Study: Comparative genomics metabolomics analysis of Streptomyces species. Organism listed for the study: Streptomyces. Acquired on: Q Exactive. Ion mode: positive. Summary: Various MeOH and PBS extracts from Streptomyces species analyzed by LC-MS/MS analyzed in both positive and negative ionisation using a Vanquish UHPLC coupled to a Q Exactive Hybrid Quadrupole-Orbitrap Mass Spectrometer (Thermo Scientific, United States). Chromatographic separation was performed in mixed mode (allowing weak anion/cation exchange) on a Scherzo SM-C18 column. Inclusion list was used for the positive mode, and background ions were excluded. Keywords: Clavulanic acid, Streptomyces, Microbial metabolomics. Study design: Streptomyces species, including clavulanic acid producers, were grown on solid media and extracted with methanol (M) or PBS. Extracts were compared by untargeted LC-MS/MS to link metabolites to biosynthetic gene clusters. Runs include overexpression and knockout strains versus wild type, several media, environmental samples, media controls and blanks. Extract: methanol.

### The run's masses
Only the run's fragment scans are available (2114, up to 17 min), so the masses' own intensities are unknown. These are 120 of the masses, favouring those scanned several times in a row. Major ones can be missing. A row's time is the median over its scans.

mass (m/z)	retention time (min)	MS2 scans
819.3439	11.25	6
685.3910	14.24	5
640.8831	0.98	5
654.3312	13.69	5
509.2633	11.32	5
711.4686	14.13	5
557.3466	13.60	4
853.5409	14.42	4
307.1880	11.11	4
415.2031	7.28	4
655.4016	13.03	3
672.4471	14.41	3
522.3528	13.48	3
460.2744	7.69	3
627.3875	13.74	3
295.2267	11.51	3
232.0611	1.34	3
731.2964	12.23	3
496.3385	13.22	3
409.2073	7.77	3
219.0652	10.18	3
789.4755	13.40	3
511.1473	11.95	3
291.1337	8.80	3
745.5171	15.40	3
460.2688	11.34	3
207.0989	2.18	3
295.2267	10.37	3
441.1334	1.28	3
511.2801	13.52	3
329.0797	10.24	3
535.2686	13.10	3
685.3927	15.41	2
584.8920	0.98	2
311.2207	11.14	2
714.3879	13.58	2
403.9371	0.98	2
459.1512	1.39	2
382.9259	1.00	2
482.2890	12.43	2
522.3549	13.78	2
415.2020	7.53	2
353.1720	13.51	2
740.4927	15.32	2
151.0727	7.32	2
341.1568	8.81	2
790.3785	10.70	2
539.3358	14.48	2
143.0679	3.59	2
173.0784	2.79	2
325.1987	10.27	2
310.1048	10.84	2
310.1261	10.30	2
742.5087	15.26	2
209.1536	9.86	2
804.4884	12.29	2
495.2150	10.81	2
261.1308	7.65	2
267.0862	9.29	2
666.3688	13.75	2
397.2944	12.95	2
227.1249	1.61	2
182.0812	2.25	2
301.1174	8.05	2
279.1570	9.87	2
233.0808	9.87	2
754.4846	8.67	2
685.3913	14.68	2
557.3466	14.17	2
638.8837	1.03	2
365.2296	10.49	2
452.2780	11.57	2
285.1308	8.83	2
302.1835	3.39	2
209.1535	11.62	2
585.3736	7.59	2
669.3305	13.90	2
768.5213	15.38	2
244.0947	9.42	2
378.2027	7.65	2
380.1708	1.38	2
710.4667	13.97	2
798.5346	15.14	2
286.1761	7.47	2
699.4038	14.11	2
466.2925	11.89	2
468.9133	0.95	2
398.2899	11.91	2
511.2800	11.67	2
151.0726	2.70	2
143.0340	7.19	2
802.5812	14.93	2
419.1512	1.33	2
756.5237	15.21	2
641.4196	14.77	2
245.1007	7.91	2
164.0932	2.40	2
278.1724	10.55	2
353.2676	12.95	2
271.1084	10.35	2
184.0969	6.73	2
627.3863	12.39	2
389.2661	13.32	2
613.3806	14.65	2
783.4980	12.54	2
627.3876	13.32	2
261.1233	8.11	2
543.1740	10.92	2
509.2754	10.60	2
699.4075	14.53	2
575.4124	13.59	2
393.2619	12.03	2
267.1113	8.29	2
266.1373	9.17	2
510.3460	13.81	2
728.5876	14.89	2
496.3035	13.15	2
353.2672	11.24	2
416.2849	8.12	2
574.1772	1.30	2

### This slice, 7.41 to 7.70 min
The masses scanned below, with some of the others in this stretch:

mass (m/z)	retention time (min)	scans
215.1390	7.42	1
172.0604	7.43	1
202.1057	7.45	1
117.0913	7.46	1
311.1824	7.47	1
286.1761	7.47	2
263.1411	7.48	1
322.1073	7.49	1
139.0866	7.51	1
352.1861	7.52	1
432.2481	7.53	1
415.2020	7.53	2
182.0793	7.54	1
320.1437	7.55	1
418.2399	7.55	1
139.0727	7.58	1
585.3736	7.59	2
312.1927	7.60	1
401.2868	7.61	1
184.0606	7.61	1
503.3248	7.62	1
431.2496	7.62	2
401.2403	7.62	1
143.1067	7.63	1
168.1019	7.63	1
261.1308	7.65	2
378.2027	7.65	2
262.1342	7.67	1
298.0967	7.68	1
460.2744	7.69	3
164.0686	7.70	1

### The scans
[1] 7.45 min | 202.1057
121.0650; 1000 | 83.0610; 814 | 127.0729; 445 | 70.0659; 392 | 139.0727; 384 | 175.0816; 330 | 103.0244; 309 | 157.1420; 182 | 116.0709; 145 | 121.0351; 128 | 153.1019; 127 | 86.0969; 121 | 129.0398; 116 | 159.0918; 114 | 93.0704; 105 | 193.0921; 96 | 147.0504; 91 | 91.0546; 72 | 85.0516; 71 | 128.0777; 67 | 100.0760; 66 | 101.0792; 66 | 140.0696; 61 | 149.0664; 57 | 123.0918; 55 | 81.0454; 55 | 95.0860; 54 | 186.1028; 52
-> Losses from the precursor: C2H5NO2 to 127.0729. By mass alone: 123.0918 C7H11N2+, 86.0969 C5H12N+, 83.0610 C4H7N2+, 81.0454 C4H5N2+.

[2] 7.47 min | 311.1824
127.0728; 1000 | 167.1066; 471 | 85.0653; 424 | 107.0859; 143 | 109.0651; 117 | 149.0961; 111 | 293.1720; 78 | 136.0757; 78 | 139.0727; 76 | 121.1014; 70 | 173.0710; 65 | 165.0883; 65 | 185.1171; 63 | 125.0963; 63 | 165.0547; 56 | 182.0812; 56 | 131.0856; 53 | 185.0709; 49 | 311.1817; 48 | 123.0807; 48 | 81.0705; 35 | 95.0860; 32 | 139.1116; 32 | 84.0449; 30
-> By mass alone: 136.0757 C8H10NO+, 131.0856 C10H11+, 125.0963 C8H13O+, 121.1014 C9H13+, 109.0651 C7H9O+, 107.0859 C8H11+, 85.0653 C5H9O+.

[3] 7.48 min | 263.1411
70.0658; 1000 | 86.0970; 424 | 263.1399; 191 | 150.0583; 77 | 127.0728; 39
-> C11H23N2O3S+; most likely C11H22N2O3S as [M+H]+. No structure assigned. Likely class: Carboxylic acids and derivatives.
Peak assignments: 263.1399 C11H23N2O3S+ precursor | 150.0583 C5H12NO2S+ | 86.0970 C5H12N+ | 70.0658 C4H8N+
Ranked candidates for C11H22N2O3S [M+H]+: 0.17 Leu-met, CSCCC(NC(=O)C(N)CC(C)C)C(=O)O | 0.07 H-Ile-Met-OH, CCC(C)C(N)C(=O)NC(CCSC)C(=O)O | 0.76 something else

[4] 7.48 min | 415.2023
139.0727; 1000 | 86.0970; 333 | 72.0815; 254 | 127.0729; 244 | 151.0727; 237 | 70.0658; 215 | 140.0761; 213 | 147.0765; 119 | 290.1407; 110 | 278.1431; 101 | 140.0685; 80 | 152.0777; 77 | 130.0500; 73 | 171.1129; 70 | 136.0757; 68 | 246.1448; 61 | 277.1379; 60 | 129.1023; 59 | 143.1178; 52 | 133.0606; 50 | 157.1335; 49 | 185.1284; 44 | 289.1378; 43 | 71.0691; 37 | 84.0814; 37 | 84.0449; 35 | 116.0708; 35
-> By mass alone: 171.1129 C8H15N2O2+, 147.0765 C5H11N2O3+, 143.1178 C7H15N2O+, 136.0757 C8H10NO+, 130.0500 C5H8NO3+, 129.1023 C6H13N2O+, 86.0970 C5H12N+, 72.0815 C4H10N+, 70.0658 C4H8N+.

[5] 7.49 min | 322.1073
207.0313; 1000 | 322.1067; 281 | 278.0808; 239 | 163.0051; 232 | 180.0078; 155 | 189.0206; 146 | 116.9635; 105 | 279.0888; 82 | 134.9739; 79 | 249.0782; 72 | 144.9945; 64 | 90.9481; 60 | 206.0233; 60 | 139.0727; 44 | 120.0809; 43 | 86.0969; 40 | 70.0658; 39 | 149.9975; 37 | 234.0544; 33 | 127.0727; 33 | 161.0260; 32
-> Probably not a sample metabolite as such: iron adduct ion, FeC12H26O6+.

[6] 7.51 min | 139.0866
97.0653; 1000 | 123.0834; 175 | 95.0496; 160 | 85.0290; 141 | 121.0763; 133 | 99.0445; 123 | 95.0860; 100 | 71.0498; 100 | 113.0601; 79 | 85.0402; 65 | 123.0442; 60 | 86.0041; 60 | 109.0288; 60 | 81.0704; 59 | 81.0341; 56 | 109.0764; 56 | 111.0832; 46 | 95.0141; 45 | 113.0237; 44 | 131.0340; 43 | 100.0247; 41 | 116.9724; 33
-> Tentative composition C7H11N2O+.
Peak assignments: 121.0763 C7H9N2+ | 109.0764 C6H9N2+ | 97.0653 C6H9O+ | 95.0496 C6H7O+ | 85.0402 C3H5N2O+ | 81.0704 C6H9+ | 81.0341 C5H5O+ | 71.0498 C4H7O+

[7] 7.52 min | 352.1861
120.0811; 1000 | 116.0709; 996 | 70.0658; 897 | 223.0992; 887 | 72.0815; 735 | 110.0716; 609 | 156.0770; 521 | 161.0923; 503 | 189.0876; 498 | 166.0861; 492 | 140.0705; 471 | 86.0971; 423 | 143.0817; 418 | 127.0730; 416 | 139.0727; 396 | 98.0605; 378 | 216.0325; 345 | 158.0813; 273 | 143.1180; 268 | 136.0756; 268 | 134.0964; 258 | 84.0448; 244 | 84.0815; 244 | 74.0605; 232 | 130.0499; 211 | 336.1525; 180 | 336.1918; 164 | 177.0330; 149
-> C17H26N3O5+; most likely C17H25N3O5 as [M+H]+. No structure assigned.
Peak assignments: 223.0992 C15H13NO+• | 189.0876 C7H13N2O4+ | 166.0861 C9H12NO2+ | 161.0923 C6H13N2O3+ | 158.0813 C7H12NO3+ | 156.0770 C6H10N3O2+ | 143.1180 C7H15N2O+ | 143.0817 C6H11N2O2+ | 140.0705 C7H10NO2+ | 136.0756 C8H10NO+ | 134.0964 C9H12N+ | 130.0499 C5H8NO3+ | 120.0811 C8H10N+ | 116.0709 C5H10NO2+ | 110.0716 C5H8N3+ | 98.0605 C5H8NO+ | 86.0971 C5H12N+ | 84.0815 C5H10N+ | 84.0448 C4H6NO+ | 74.0605 C3H8NO+ | 72.0815 C4H10N+ | 70.0658 C4H8N+

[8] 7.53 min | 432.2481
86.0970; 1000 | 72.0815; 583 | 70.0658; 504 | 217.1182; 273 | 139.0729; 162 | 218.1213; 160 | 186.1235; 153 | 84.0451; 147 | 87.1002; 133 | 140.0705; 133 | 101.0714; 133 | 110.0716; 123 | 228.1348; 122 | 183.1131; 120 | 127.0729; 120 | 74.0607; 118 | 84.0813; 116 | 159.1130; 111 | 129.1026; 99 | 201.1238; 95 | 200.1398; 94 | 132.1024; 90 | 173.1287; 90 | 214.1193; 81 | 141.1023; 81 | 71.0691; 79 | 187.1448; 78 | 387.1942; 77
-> By mass alone: 173.1287 C8H17N2O2+, 159.1130 C7H15N2O2+, 141.1023 C7H13N2O+, 140.0705 C7H10NO2+, 132.1024 C6H14NO2+, 129.1026 C6H13N2O+, 110.0716 C5H8N3+, 101.0714 C4H9N2O+, 86.0970 C5H12N+, 84.0813 C5H10N+, 84.0451 C4H6NO+, 74.0607 C3H8NO+, 72.0815 C4H10N+, 70.0658 C4H8N+.

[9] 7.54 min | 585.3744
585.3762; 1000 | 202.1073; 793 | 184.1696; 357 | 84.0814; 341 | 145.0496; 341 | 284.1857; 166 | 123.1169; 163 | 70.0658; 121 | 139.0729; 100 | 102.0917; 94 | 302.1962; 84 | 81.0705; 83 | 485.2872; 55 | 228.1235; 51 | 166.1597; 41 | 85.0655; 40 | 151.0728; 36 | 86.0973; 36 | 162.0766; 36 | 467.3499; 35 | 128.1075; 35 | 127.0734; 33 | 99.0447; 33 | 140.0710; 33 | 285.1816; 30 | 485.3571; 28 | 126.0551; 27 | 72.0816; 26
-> C30H53N2O9+; most likely C30H52N2O9 as [M+H]+. No structure assigned.
Peak assignments: 585.3762 C30H53N2O9+ precursor | 485.2872 C24H41N2O8+ | 467.3499 C26H47N2O5+ | 302.1962 C15H28NO5+ | 284.1857 C15H26NO4+ | 228.1235 C11H18NO4+ | 202.1073 C9H16NO4+ | 184.1696 C11H22NO+ | 166.1597 C11H20N+ | 162.0766 C6H12NO4+ | 145.0496 C6H9O4+ | 140.0710 C7H10NO2+ | 128.1075 C7H14NO+ | 123.1169 C9H15+ | 102.0917 C5H12NO+ | 99.0447 C5H7O2+ | 86.0973 C5H12N+ | 85.0655 C5H9O+ | 84.0814 C5H10N+ | 81.0705 C6H9+ | 70.0658 C4H8N+
Ranked candidates for C30H52N2O9 [M+H]+: 0.16 CC1(C)CC(O)CC(C)(C)N1CCOC(=O)CCC(=O)OC1CC(C)(C)N(CCOC(=O)CCC(=O)O)C(C)(C)C1 (in silico) | 0.84 something else

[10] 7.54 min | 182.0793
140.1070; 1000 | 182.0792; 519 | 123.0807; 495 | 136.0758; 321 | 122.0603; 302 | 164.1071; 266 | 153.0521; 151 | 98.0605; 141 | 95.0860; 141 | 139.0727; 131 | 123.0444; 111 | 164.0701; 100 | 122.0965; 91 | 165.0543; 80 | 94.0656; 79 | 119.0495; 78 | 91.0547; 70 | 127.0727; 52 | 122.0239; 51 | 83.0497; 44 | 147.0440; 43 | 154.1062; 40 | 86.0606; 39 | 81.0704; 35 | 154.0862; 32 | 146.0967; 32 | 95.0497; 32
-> Tentative composition C7H13NNaO3+. A better scan would help confirm this.

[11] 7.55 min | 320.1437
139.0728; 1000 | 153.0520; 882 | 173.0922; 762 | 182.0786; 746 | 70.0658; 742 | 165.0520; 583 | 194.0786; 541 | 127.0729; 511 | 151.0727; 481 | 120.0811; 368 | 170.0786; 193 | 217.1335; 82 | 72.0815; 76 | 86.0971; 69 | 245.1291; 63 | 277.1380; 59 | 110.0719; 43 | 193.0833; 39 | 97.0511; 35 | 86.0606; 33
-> By mass alone: 173.0922 C7H13N2O3+, 120.0811 C8H10N+, 86.0971 C5H12N+, 72.0815 C4H10N+, 70.0658 C4H8N+.

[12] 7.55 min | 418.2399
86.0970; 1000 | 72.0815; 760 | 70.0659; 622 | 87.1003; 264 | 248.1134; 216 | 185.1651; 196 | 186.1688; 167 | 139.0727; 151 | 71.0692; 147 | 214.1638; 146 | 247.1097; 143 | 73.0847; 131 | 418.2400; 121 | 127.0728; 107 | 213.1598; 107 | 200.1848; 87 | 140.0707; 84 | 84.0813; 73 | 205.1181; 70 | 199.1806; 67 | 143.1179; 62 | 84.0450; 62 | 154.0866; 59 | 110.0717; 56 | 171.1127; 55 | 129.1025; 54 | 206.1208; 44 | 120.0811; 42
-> By mass alone: 154.0866 C8H12NO2+, 143.1179 C7H15N2O+, 140.0707 C7H10NO2+, 129.1025 C6H13N2O+, 110.0717 C5H8N3+, 86.0970 C5H12N+, 84.0813 C5H10N+, 84.0450 C4H6NO+, 72.0815 C4H10N+.

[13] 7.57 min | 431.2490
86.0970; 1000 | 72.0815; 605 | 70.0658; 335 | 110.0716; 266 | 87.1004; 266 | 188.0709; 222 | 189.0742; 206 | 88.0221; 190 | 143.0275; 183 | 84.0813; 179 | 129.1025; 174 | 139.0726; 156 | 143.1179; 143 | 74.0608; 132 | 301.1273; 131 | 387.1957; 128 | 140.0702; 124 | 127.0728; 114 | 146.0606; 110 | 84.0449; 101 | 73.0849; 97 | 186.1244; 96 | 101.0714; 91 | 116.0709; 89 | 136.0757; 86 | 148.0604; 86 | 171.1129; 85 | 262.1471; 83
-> C19H35N4O7+; most likely C19H34N4O7 as [M+H]+. No structure assigned. A better scan would help confirm this.
Peak assignments: 301.1273 C12H19N3O6+• | 188.0709 C11H10NO2+ | 186.1244 C8H16N3O2+ | 171.1129 C8H15N2O2+ | 148.0604 C5H10NO4+ | 146.0606 C9H8NO+ | 143.1179 C7H15N2O+ | 140.0702 C7H10NO2+ | 139.0726 C3H11N2O4+ | 136.0757 C8H10NO+ | 129.1025 C6H13N2O+ | 116.0709 C5H10NO2+ | 110.0716 C5H8N3+ | 101.0714 C4H9N2O+ | 86.0970 C5H12N+ | 84.0813 C5H10N+ | 84.0449 C4H6NO+ | 74.0608 C3H8NO+ | 72.0815 C4H10N+ | 70.0658 C4H8N+

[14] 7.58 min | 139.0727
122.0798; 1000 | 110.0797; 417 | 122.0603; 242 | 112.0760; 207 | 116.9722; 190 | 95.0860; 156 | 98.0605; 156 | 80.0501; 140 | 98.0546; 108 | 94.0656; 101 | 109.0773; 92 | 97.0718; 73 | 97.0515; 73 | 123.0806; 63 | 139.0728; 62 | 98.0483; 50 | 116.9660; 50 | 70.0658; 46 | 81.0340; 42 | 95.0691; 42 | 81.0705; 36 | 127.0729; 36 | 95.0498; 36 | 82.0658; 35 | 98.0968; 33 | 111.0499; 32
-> Tentative composition C4H7N6+. A better scan would help confirm this. Some main peaks are unassigned, so the spectrum may be mixed.

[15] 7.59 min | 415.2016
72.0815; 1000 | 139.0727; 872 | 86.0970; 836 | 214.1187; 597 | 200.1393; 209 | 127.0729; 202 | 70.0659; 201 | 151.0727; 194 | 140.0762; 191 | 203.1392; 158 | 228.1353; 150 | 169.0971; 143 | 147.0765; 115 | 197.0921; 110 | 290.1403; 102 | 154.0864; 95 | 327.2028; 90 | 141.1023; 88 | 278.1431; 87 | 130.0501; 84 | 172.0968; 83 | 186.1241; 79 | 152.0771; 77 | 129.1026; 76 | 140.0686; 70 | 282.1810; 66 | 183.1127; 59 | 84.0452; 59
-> By mass alone: 154.0864 C8H12NO2+, 147.0765 C5H11N2O3+, 141.1023 C7H13N2O+, 130.0501 C5H8NO3+, 129.1026 C6H13N2O+, 86.0970 C5H12N+, 84.0452 C4H6NO+, 72.0815 C4H10N+, 70.0659 C4H8N+.

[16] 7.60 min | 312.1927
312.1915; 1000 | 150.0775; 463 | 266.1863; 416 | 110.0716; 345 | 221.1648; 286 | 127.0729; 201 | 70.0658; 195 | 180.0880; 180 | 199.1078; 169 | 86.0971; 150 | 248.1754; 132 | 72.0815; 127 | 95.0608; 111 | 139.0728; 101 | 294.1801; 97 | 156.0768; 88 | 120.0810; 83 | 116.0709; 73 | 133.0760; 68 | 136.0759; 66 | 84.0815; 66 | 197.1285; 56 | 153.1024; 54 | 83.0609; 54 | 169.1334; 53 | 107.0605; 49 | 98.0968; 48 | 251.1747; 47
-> C15H26N3O4+; most likely C15H25N3O4 as [M+H]+. No structure assigned. A better scan would help confirm this.
Peak assignments: 312.1915 C15H26N3O4+ precursor | 266.1863 C14H24N3O2+ | 248.1754 C14H22N3O+ | 221.1648 C13H21N2O+ | 199.1078 C9H15N2O3+ | 197.1285 C10H17N2O2+ | 169.1334 C9H17N2O+ | 156.0768 C6H10N3O2+ | 153.1024 C8H13N2O+ | 136.0759 C8H10NO+ | 133.0760 C8H9N2+ | 120.0810 C8H10N+ | 116.0709 C5H10NO2+ | 110.0716 C5H8N3+ | 107.0605 C6H7N2+ | 98.0968 C6H12N+ | 95.0608 C5H7N2+ | 86.0971 C5H12N+ | 84.0815 C5H10N+ | 83.0609 C4H7N2+ | 72.0815 C4H10N+ | 70.0658 C4H8N+
Ranked candidates for C15H25N3O4 [M+H]+: 0.13 Val-pro-pro, CC(C)C(N)C(=O)N1CCCC1C(=O)N1CCCC1C(=O)O | 0.10 Pro-Val-Pro, CC(C)C(NC(=O)C1CCCN1)C(=O)N1CCCC1C(=O)O | 0.77 something else

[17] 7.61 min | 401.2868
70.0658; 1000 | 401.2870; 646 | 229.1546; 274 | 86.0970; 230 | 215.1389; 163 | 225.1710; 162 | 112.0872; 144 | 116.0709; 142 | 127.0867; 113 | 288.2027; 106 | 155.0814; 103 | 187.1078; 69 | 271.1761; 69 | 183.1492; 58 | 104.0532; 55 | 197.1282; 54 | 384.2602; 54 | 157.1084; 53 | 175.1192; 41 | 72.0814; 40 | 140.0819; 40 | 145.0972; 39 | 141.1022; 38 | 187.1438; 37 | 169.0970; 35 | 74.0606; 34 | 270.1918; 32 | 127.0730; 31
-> C18H37N6O4+; most likely C18H36N6O4 as [M+H]+. No structure assigned. Likely class: Polypeptides.
Peak assignments: 401.2870 C18H37N6O4+ precursor | 384.2602 C18H34N5O4+ | 288.2027 C12H26N5O3+ | 271.1761 C12H23N4O3+ | 229.1546 C11H21N2O3+ | 225.1710 C11H21N4O+ | 215.1389 C10H19N2O3+ | 197.1282 C10H17N2O2+ | 187.1078 C8H15N2O3+ | 183.1492 C10H19N2O+ | 175.1192 C6H15N4O2+ | 157.1084 C6H13N4O+ | 155.0814 C7H11N2O2+ | 127.0867 C6H11N2O+ | 116.0709 C5H10NO2+ | 112.0872 C5H10N3+ | 86.0970 C5H12N+ | 72.0814 C4H10N+ | 70.0658 C4H8N+
Ranked candidates for C18H36N6O4 [M+H]+: 0.08 Arg-Ile-Ile, CCC(C)C(NC(=O)C(NC(=O)C(N)CCCN=C(N)N)C(C)CC)C(=O)O | 0.04 Arg-Ile-Leu, CCC(C)C(NC(=O)C(N)CCCN=C(N)N)C(=O)NC(CC(C)C)C(=O)O | 0.04 Arg-Leu-Ile, CCC(C)C(NC(=O)C(CC(C)C)NC(=O)C(N)CCCN=C(N)N)C(=O)O | 0.84 something else

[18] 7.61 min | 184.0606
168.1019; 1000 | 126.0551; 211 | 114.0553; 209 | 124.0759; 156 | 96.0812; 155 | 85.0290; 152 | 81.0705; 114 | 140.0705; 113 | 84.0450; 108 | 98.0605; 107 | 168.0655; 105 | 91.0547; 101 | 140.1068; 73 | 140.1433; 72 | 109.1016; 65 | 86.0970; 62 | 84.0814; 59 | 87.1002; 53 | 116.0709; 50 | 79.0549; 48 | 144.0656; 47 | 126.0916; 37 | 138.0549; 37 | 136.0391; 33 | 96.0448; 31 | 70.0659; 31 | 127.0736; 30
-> Ion formula C8H10NO4+; adduct and structure open. A better scan would help confirm this.
Peak assignments: 140.0705 C7H10NO2+ | 126.0551 C6H8NO2+ | 114.0553 C5H8NO2+ | 98.0605 C5H8NO+ | 96.0812 C6H10N+ | 91.0547 C7H7+ | 85.0290 C4H5O2+ | 84.0814 C5H10N+ | 84.0450 C4H6NO+ | 81.0705 C6H9+ | 79.0549 C6H7+

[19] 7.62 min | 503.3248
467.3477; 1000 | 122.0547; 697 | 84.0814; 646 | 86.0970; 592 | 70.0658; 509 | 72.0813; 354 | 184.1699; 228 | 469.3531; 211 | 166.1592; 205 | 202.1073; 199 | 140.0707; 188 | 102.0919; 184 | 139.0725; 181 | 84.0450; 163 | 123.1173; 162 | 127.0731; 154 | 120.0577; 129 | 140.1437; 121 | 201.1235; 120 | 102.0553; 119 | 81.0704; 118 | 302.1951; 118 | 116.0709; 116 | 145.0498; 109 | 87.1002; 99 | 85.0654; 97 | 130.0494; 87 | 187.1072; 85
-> By mass alone: 166.1592 C11H20N+, 145.0498 C6H9O4+, 140.1437 C9H18N+, 140.0707 C7H10NO2+, 123.1173 C9H15+, 116.0709 C5H10NO2+, 102.0919 C5H12NO+, 102.0553 C4H8NO2+, 86.0970 C5H12N+, 85.0654 C5H9O+, 84.0814 C5H10N+, 84.0450 C4H6NO+, 81.0704 C6H9+, 72.0813 C4H10N+, 70.0658 C4H8N+.

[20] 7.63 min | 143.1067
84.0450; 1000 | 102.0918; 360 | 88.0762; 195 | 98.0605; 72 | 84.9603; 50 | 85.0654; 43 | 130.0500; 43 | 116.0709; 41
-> Ion formula C8H15O2+; adduct and structure open. A better scan would help confirm this. Some main peaks are unassigned, so the spectrum may be mixed.

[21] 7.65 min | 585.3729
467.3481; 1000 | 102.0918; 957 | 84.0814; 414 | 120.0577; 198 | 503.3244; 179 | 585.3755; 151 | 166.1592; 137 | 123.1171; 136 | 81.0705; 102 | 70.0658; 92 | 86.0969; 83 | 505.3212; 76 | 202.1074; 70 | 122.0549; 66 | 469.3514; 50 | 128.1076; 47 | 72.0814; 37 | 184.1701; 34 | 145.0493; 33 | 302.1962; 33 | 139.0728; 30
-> Tentative composition C30H53N2O9+. A better scan would help confirm this.
Peak assignments: 585.3755 C30H53N2O9+ precursor | 503.3244 C26H47O9+ | 467.3481 C26H47N2O5+ | 202.1074 C9H16NO4+ | 166.1592 C11H20N+ | 128.1076 C7H14NO+ | 123.1171 C9H15+ | 120.0577 C8H8O+• | 102.0918 C5H12NO+ | 86.0969 C5H12N+ | 84.0814 C5H10N+ | 81.0705 C6H9+ | 70.0658 C4H8N+

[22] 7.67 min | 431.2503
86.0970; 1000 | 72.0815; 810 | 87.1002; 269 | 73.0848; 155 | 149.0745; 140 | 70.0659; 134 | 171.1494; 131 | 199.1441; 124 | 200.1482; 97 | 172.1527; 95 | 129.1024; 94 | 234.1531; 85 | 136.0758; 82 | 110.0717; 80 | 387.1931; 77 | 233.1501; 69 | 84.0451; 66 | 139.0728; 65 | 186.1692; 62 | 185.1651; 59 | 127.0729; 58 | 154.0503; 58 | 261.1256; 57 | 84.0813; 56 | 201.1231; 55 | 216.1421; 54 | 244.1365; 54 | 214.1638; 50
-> [M+H]+ of C19H34N4O7; a weak lead is CCC(C)C(N)C(=O)NC(C)C(=O)NC(C(=O)NC(CCC(=O)O)C(=O)O)C(C)C or something close to it. A better scan would help confirm this.
Peak assignments: 233.1501 C10H21N2O4+ | 201.1231 C9H17N2O3+ | 199.1441 C10H19N2O2+ | 185.1651 C10H21N2O+ | 171.1494 C9H19N2O+ | 154.0503 C7H8NO3+ | 136.0758 C8H10NO+ | 129.1024 C6H13N2O+ | 110.0717 C5H8N3+ | 86.0970 C5H12N+ | 84.0813 C5H10N+ | 84.0451 C4H6NO+ | 72.0815 C4H10N+ | 70.0659 C4H8N+

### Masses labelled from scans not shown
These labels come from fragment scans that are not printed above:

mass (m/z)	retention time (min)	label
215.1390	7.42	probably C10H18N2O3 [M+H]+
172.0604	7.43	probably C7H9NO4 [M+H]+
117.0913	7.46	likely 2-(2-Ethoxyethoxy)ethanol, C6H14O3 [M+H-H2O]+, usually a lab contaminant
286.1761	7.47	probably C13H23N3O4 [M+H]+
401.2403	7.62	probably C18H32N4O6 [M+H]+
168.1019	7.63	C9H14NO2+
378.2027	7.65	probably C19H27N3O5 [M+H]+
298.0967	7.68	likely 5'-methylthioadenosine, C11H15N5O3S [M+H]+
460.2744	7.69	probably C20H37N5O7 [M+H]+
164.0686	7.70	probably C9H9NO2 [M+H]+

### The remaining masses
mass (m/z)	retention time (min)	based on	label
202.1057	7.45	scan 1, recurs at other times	not assigned (perhaps background, or a peak's tail)
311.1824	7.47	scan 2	not assigned
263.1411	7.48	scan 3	probably C11H22N2O3S [M+H]+
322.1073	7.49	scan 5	probably an iron adduct ion
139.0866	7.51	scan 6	tentatively C7H11N2O+
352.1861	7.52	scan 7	probably C17H25N3O5 [M+H]+
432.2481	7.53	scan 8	not assigned
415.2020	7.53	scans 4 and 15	not assigned
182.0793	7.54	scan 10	tentatively C7H13NNaO3+
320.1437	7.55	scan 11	not assigned
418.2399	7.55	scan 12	not assigned
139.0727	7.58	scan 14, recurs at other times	tentatively C4H7N6+ (the spectrum may be mixed) (perhaps background, or a peak's tail)
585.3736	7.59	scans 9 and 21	probably C30H52N2O9 [M+H]+
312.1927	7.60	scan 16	probably C15H25N3O4 [M+H]+
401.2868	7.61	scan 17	probably C18H36N6O4 [M+H]+
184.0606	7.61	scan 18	probably C8H10NO4+
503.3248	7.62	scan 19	not assigned
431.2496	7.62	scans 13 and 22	tentatively CCC(C)C(N)C(=O)NC(C)C(=O)NC(C(=O)NC(CCC(=O)O)C(=O)O)C(C)C or an isomer, C19H34N4O7 [M+H]+
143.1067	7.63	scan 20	probably C8H15O2+ (the spectrum may be mixed)
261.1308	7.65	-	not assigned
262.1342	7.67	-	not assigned